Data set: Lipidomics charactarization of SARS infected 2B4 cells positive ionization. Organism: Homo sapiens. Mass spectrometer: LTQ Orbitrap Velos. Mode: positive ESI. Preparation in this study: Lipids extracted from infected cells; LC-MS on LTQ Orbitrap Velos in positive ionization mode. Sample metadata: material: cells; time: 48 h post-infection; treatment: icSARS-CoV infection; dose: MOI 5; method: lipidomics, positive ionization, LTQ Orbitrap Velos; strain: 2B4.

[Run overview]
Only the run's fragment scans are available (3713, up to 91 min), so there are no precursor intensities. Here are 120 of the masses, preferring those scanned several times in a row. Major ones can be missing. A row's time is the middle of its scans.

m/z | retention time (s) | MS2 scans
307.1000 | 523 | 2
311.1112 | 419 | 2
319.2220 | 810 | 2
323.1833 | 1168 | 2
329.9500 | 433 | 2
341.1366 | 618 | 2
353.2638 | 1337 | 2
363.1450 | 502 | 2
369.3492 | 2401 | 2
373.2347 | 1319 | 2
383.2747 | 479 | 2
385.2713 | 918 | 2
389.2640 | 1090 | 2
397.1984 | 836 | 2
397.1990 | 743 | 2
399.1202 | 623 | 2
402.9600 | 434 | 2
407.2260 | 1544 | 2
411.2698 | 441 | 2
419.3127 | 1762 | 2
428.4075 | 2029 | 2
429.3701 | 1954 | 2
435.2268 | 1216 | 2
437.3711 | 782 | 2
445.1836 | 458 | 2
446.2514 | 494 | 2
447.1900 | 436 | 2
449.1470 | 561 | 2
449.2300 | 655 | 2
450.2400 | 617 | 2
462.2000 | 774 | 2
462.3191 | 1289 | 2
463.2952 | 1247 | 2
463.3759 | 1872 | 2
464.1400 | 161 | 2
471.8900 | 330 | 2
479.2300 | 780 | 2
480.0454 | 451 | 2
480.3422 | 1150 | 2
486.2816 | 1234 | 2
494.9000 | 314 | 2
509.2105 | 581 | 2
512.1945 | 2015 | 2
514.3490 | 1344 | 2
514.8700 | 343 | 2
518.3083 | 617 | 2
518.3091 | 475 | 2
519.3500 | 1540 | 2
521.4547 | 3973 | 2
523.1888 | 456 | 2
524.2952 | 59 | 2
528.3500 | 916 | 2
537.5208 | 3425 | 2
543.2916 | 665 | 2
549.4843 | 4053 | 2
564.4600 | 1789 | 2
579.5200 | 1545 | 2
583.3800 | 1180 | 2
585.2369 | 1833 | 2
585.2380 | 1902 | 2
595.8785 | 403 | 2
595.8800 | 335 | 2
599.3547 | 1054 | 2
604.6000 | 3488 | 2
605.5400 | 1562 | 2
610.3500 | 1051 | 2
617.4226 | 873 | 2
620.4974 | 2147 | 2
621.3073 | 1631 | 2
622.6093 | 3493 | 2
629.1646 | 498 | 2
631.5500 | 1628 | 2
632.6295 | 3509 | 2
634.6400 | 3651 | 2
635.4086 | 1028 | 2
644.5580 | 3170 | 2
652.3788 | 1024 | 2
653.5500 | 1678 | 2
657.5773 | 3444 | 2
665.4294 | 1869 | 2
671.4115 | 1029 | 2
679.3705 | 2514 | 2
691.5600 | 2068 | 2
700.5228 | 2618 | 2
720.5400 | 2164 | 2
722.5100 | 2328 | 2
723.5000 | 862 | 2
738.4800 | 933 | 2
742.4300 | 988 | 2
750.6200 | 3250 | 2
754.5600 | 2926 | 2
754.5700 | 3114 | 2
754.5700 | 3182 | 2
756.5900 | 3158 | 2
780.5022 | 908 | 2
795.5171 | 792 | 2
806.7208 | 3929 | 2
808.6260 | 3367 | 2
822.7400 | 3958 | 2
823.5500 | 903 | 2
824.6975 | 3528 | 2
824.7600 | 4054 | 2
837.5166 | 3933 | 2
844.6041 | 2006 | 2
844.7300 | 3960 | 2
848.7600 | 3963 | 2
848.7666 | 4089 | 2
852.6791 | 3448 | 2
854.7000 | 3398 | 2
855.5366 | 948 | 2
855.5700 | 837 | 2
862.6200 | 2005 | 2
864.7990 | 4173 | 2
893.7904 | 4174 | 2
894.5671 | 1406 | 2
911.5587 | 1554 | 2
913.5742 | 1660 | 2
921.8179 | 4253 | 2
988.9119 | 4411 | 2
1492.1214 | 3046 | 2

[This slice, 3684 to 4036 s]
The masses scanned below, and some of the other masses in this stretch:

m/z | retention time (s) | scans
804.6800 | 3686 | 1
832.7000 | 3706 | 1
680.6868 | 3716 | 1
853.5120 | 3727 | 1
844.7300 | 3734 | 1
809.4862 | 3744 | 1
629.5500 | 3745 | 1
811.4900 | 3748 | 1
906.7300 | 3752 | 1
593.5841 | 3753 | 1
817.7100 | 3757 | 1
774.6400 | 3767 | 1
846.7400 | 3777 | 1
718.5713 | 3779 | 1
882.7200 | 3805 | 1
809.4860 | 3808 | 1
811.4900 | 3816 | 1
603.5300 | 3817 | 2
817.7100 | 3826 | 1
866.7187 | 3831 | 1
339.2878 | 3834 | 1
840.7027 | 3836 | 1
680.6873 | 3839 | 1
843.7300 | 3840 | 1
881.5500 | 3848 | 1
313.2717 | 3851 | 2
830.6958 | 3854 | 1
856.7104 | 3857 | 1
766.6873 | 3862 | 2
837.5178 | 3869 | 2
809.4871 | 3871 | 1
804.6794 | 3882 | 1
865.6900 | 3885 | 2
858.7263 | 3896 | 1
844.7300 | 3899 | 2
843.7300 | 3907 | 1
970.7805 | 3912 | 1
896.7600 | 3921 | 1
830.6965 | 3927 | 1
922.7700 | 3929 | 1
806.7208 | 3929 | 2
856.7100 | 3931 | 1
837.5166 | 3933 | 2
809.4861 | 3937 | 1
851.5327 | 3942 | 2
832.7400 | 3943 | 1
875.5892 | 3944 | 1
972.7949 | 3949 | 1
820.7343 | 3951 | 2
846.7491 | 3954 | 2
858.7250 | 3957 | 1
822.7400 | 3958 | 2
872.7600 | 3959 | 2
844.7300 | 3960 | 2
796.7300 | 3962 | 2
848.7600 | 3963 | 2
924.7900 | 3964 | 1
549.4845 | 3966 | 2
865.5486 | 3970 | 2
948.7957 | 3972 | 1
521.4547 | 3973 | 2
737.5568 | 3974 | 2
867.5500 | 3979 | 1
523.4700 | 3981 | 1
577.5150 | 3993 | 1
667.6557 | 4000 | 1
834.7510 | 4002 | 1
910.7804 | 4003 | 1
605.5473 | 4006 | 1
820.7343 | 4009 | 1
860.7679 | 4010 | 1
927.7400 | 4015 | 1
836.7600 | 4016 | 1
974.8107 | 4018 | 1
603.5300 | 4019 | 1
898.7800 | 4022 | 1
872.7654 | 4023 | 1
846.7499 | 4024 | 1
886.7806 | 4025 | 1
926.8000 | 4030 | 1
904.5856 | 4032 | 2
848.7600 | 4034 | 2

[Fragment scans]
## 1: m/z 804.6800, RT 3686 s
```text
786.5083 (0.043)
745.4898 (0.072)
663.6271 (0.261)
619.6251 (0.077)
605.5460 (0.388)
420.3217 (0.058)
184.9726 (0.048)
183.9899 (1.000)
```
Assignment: Best ion formula, uncertain: C46H95NO7P+. This scan alone may not settle the call. Much of the strong signal is not assigned to this ion.

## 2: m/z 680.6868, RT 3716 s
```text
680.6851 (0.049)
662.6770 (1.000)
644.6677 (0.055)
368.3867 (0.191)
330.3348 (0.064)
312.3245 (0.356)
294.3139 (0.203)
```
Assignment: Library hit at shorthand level: Cer 44:0;O2 | C44H89NO3 | [M+H]+. Sum composition; the individual chains are not resolved.
Fragment ions:
- 294.3139 C20H40N+
- 312.3245 C20H42NO+
- 330.3348 C20H44NO2+
- 368.3867 C24H50NO+
- 644.6677 C44H86NO+
- 662.6770 C44H88NO2+
- 680.6851 precursor

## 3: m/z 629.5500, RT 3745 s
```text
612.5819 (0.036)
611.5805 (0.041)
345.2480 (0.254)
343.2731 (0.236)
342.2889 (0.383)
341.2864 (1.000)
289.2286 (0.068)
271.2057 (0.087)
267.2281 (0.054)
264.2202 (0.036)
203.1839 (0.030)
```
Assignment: Best ion formula, uncertain: C41H73O4+. The call may need more than this one scan.

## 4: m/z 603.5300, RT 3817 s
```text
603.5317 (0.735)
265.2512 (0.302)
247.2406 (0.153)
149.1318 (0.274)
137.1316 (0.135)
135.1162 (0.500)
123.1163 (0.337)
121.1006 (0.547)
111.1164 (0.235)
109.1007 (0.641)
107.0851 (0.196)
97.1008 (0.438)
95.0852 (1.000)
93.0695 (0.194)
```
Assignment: Likely formula C39H72O5 ([M+H-H2O]+, ion C39H71O4+).
Fragment ions:
- 93.0695 C7H9+
- 95.0852 C7H11+
- 97.1008 C7H13+
- 107.0851 C8H11+
- 109.1007 C8H13+
- 111.1164 C8H15+
- 121.1006 C9H13+
- 123.1163 C9H15+
- 135.1162 C10H15+
- 137.1316 C10H17+
- 149.1318 C11H17+
- 247.2406 C18H31+
- 265.2512 C18H33O+
- 603.5317 precursor

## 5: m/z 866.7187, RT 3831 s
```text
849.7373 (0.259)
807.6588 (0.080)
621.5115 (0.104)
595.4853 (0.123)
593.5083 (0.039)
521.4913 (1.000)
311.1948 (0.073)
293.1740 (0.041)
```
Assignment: Best ion formula, uncertain: C55H96NO6+.
Fragment ions:
- 293.1740 C17H25O4+
- 521.4913 C34H65O3+

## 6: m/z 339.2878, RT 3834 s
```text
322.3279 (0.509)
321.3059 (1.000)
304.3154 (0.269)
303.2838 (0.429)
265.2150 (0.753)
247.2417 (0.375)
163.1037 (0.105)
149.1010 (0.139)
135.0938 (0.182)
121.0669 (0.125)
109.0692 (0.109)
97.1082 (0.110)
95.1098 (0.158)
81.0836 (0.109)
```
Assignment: The ion is C21H39O3+. This scan alone may not settle the call. Much of the strong signal is not assigned to this ion.

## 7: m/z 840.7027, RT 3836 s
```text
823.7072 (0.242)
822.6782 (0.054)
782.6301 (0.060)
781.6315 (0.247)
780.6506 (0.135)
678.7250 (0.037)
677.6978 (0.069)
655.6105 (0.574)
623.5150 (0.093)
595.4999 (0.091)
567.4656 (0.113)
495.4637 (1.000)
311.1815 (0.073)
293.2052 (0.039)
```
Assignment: Best ion formula, uncertain: C53H94NO6+.
Fragment ions:
- 781.6315 C50H85O6+

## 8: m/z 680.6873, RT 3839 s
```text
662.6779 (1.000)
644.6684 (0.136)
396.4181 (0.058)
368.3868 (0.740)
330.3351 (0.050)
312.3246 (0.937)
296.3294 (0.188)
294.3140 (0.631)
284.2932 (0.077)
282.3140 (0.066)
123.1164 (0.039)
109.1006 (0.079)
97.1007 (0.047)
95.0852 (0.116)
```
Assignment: [M+H]+ of Cer 44:0;O2, C44H89NO3; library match, given at the level the spectrum supports.
Fragment ions:
- 109.1006 C8H13+
- 123.1164 C9H15+
- 282.3140 C19H40N+
- 284.2932 C18H38NO+
- 294.3140 C20H40N+
- 312.3246 C20H42NO+
- 330.3351 C20H44NO2+
- 368.3868 C24H50NO+
- 644.6684 C44H86NO+
- 662.6779 C44H88NO2+

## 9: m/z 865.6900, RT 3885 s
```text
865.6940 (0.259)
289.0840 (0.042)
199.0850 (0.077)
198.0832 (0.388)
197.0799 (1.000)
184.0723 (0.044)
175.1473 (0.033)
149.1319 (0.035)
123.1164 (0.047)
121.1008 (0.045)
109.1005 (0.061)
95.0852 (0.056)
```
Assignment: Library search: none. No confident formula. Low-mass fragments fit 109.1005 C8H13+, 95.0852 C7H11+.

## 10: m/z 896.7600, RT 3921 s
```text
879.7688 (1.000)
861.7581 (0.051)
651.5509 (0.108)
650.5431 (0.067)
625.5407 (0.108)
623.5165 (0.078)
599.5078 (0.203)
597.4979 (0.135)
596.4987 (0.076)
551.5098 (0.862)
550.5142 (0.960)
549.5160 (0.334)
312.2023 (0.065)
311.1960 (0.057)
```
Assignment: Best ion formula, uncertain: C57H102NO6+. This scan alone may not settle the call.

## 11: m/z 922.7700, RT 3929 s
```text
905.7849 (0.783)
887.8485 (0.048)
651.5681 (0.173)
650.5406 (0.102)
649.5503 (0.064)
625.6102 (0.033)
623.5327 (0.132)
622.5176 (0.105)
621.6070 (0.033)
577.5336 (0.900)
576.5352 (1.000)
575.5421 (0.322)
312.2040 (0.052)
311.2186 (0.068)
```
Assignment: Best ion formula, uncertain: C59H102NO6+. The selected precursor is its M+2 isotope peak.

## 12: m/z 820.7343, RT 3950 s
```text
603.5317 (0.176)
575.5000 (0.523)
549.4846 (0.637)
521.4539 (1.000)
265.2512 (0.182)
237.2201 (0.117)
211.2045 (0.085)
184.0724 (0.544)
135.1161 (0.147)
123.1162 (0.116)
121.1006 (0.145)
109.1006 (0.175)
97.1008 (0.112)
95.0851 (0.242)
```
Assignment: Level 3: TG 48:2 | C51H94O6 | [M+NH4]+.
Fragment ions:
- 95.0851 C7H11+
- 97.1008 C7H13+
- 109.1006 C8H13+
- 121.1006 C9H13+
- 123.1162 C9H15+
- 135.1161 C10H15+
- 211.2045 C14H27O+
- 237.2201 C16H29O+
- 265.2512 C18H33O+
- 521.4539 C33H61O4+
- 549.4846 C35H65O4+
- 575.5000 C37H67O4+
- 603.5317 C39H71O4+

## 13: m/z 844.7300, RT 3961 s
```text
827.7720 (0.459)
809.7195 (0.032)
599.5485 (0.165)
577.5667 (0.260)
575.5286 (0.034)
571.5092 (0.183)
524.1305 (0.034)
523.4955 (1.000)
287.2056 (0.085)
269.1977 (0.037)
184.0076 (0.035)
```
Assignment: The ion is C53H98NO6+. Likely class: Glycerolipids. This scan alone may not settle the call.
Fragment ions:
- 577.5667 C42H73+

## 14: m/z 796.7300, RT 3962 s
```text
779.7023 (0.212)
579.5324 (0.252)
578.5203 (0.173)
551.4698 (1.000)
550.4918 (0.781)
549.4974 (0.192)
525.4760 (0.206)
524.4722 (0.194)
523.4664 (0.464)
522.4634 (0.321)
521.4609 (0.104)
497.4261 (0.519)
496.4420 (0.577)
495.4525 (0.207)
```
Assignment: Lipid: TG 46:0 (C49H94O6, [M+NH4]+).
Fragment ions:
- 579.5324 C37H71O4+

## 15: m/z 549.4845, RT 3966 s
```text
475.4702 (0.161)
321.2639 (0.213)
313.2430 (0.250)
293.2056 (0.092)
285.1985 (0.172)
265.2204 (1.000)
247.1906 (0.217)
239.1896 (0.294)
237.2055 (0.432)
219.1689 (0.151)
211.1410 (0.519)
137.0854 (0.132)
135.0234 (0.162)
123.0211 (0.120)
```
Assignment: The ion is C35H65O4+. This scan alone may not settle the call.

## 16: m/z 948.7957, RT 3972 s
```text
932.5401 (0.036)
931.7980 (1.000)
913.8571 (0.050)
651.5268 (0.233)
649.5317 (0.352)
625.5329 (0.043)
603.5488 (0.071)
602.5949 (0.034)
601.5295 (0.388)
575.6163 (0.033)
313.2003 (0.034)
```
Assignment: The ion is C61H106NO6+.
Fragment ions:
- 601.5295 C43H69O+
- 603.5488 C43H71O+
- 931.7980 C61H105NO5+•

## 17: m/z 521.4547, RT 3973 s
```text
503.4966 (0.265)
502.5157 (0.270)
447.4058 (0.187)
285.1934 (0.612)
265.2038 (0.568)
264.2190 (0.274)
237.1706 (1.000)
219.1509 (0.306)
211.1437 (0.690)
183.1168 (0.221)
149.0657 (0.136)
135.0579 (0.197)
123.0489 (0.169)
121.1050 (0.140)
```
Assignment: The ion is C33H61O4+. This scan alone may not settle the call. Much of the strong signal is not assigned to this ion.

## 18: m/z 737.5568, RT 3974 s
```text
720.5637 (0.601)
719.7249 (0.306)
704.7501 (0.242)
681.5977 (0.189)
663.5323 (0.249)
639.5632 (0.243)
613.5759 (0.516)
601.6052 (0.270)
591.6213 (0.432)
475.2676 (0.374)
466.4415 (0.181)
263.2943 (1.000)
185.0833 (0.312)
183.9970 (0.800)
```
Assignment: Best ion formula, uncertain: C42H78N2O6P+. This scan alone may not settle the call.

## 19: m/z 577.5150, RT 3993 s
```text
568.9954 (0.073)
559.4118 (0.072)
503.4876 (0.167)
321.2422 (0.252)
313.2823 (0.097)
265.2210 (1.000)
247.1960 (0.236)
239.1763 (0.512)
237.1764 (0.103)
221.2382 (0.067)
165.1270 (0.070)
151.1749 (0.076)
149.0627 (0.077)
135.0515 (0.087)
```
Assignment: Best ion formula, uncertain: C37H69O4+. This scan alone may not settle the call.

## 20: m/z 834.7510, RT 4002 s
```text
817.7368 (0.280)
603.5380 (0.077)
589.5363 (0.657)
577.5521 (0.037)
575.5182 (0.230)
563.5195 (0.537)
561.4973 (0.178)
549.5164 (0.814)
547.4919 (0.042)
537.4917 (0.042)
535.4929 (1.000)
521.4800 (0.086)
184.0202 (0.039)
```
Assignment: The ion is C52H100NO6+. This scan alone may not settle the call.

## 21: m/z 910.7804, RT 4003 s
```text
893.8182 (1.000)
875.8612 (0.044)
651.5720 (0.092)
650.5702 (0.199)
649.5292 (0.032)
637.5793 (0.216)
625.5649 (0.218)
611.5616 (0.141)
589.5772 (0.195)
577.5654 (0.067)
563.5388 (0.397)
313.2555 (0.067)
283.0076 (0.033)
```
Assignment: Best ion formula, uncertain: C58H104NO6+. This scan alone may not settle the call.

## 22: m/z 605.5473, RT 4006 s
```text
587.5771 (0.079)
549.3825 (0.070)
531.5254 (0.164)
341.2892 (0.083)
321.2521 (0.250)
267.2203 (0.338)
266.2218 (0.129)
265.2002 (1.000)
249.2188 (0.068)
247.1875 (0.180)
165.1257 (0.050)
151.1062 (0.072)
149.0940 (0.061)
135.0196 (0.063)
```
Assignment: The ion is C39H73O4+. This scan alone may not settle the call.

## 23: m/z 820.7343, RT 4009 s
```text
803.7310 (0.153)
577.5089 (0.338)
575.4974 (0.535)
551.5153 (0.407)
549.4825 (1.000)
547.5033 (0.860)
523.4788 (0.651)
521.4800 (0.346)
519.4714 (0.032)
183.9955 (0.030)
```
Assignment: The ion is C51H98NO6+.
Fragment ions:
- 547.5033 C36H67O3+
- 549.4825 C35H65O4+
- 803.7310 C51H97NO5+•

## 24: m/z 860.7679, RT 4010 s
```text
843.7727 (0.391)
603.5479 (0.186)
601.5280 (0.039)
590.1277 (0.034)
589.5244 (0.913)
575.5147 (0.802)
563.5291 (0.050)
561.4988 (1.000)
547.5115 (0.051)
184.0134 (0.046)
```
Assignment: The ion is C54H102NO6+. This scan alone may not settle the call.

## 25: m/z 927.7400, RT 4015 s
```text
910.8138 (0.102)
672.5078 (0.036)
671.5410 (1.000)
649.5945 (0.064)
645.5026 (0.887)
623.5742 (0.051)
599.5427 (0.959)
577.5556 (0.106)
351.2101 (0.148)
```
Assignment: Best ion formula, uncertain: C61H99O6+. This scan alone may not settle the call.

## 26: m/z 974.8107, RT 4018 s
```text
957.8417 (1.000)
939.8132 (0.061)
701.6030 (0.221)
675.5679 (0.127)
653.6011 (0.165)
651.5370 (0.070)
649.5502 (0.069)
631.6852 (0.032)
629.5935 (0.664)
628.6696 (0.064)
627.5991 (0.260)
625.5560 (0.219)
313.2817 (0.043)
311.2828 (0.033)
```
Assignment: The ion is C63H108NO6+.
Fragment ions:
- 625.5560 C45H71N+•
- 628.6696 C44H86N+
- 649.5502 C44H73O3+
- 653.6011 C48H77+
- 675.5679 C46H75O3+
- 701.6030 C45H81O5+

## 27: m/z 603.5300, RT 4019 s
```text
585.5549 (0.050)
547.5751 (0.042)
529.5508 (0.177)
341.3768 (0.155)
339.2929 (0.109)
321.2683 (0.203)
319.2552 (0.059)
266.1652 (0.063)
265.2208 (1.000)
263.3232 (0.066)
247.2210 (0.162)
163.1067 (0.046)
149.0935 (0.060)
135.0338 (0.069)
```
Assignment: Best ion formula, uncertain: C39H71O4+. This scan alone may not settle the call. Much of the strong signal is not assigned to this ion.

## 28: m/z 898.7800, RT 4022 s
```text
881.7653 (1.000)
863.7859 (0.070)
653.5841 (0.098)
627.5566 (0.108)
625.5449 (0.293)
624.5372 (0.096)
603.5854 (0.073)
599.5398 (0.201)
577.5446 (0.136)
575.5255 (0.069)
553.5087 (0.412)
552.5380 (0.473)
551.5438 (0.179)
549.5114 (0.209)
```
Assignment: Best ion formula, uncertain: C57H104NO6+. This scan alone may not settle the call.

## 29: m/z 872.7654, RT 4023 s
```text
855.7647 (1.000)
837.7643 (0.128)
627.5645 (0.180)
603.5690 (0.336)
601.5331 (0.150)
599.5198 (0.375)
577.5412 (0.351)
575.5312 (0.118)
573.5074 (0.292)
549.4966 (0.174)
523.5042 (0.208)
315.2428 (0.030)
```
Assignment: The ion is C55H102NO6+. This scan alone may not settle the call.
Fragment ions:
- 523.5042 C34H67O3+
- 573.5074 C34H69O6+
- 599.5198 C36H71O6+
- 603.5690 C40H75O3+
- 855.7647 C55H101NO5+•

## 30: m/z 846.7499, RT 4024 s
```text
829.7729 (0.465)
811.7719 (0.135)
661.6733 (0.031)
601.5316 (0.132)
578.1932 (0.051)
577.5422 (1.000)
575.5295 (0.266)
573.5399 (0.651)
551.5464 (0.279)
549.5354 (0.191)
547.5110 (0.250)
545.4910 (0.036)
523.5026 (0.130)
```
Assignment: The ion is C53H100NO6+. This scan alone may not settle the call.

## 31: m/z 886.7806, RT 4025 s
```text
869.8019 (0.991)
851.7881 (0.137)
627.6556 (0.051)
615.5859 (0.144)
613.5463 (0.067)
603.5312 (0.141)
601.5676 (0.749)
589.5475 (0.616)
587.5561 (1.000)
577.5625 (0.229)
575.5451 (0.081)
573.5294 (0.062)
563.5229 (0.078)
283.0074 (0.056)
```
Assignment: Best ion formula, uncertain: C56H104NO6+.

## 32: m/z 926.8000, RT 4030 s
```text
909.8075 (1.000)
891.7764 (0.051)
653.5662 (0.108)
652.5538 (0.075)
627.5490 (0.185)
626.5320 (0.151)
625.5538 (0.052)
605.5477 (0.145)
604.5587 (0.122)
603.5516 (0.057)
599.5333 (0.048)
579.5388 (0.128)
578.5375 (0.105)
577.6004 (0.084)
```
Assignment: Best ion formula, uncertain: C59H106NO6+. The selected precursor is its M+2 isotope peak.

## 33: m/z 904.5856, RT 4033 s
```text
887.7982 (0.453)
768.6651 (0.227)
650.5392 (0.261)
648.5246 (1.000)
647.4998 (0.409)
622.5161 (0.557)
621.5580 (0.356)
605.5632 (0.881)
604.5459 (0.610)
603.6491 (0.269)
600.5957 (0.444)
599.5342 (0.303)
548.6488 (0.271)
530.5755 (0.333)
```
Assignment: Best ion formula, uncertain: C47H87NO13P+.
Fragment ions:
- 599.5342 C40H71O3+
- 604.5459 C35H74NO6+
- 605.5632 C43H73O+
- 621.5580 C43H73O2+
- 622.5161 C34H73NO6P+
- 647.4998 C36H72O7P+
- 650.5392 C40H75O4P+•

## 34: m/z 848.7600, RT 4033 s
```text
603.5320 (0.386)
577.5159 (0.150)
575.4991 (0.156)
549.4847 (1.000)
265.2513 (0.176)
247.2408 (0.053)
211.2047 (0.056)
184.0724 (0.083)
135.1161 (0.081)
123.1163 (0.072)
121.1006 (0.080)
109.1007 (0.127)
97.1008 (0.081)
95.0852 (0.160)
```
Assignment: Likely formula C53H98O6 ([M+NH4]+, ion C53H102NO6+).
Fragment ions:
- 95.0852 C7H11+
- 97.1008 C7H13+
- 109.1007 C8H13+
- 121.1006 C9H13+
- 123.1163 C9H15+
- 135.1161 C10H15+
- 211.2047 C14H27O+
- 247.2408 C18H31+
- 265.2513 C18H33O+
- 549.4847 C35H65O4+
- 575.4991 C37H67O4+
- 577.5159 C37H69O4+
- 603.5320 C39H71O4+

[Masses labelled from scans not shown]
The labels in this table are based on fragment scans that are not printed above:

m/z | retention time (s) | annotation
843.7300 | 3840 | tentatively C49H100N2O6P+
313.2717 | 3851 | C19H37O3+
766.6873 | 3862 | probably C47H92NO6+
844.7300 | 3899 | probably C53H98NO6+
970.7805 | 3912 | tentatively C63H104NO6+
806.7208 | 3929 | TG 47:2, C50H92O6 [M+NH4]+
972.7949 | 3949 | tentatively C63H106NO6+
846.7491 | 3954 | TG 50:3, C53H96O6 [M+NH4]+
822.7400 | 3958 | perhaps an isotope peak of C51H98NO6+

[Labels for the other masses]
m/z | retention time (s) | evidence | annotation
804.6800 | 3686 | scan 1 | tentatively C46H95NO7P+ (the spectrum may be mixed)
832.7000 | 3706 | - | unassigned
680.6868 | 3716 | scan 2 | putatively Cer 44:0;O2, C44H89NO3 [M+H]+
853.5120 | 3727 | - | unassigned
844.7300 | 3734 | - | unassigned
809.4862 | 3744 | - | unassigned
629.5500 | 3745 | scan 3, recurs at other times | tentatively C41H73O4+ (perhaps background, or a peak's tail)
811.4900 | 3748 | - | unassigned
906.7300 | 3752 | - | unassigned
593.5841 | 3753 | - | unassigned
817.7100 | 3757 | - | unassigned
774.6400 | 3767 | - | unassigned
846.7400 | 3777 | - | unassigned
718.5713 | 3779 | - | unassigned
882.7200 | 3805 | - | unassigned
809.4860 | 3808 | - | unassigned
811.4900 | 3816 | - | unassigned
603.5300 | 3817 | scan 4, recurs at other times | probably C39H72O5 [M+H-H2O]+ (perhaps background, or a peak's tail)
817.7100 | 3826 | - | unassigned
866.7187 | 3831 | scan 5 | tentatively C55H96NO6+
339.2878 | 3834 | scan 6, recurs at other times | probably C21H39O3+ (the spectrum may be mixed) (perhaps background, or a peak's tail)
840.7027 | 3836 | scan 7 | tentatively C53H94NO6+
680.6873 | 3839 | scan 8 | putatively Cer 44:0;O2, C44H89NO3 [M+H]+
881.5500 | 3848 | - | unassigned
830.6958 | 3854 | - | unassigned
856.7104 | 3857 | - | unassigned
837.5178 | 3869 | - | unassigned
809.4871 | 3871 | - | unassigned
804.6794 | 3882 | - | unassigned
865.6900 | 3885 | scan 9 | unassigned
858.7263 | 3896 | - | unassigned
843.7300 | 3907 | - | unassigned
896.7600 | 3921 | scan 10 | tentatively C57H102NO6+
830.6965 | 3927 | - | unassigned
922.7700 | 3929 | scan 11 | perhaps an isotope peak of C59H102NO6+
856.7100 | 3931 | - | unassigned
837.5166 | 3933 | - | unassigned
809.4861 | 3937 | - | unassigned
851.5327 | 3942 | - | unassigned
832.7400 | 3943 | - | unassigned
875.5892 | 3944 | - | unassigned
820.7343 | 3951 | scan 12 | TG 48:2, C51H94O6 [M+NH4]+
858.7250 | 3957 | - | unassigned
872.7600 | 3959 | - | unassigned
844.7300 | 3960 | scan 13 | probably C53H98NO6+
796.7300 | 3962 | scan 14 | TG 46:0, C49H94O6 [M+NH4]+
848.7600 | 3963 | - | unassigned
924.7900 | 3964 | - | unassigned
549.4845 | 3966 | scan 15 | probably C35H65O4+
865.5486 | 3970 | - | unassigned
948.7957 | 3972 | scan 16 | C61H106NO6+
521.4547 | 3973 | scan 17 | probably C33H61O4+ (the spectrum may be mixed)
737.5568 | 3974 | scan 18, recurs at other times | tentatively C42H78N2O6P+ (perhaps background, or a peak's tail)
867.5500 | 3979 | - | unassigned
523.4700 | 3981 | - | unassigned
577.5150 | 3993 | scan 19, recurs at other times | tentatively C37H69O4+ (perhaps background, or a peak's tail)
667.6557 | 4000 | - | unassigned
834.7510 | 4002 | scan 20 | probably C52H100NO6+
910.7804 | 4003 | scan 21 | tentatively C58H104NO6+
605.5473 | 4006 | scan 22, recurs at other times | probably C39H73O4+ (perhaps background, or a peak's tail)
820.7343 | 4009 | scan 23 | C51H98NO6+
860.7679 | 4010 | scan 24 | probably C54H102NO6+
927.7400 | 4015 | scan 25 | tentatively C61H99O6+
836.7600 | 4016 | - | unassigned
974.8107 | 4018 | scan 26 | C63H108NO6+
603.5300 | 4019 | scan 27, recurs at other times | tentatively C39H71O4+ (the spectrum may be mixed) (perhaps background, or a peak's tail)
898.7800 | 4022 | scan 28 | tentatively C57H104NO6+
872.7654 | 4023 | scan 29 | probably C55H102NO6+
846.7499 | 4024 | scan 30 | probably C53H100NO6+
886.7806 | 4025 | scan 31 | tentatively C56H104NO6+
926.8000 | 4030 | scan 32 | perhaps an isotope peak of C59H106NO6+
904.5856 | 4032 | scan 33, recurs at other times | tentatively C47H87NO13P+ (perhaps background, or a peak's tail)
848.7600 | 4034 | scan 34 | probably C53H98O6 [M+NH4]+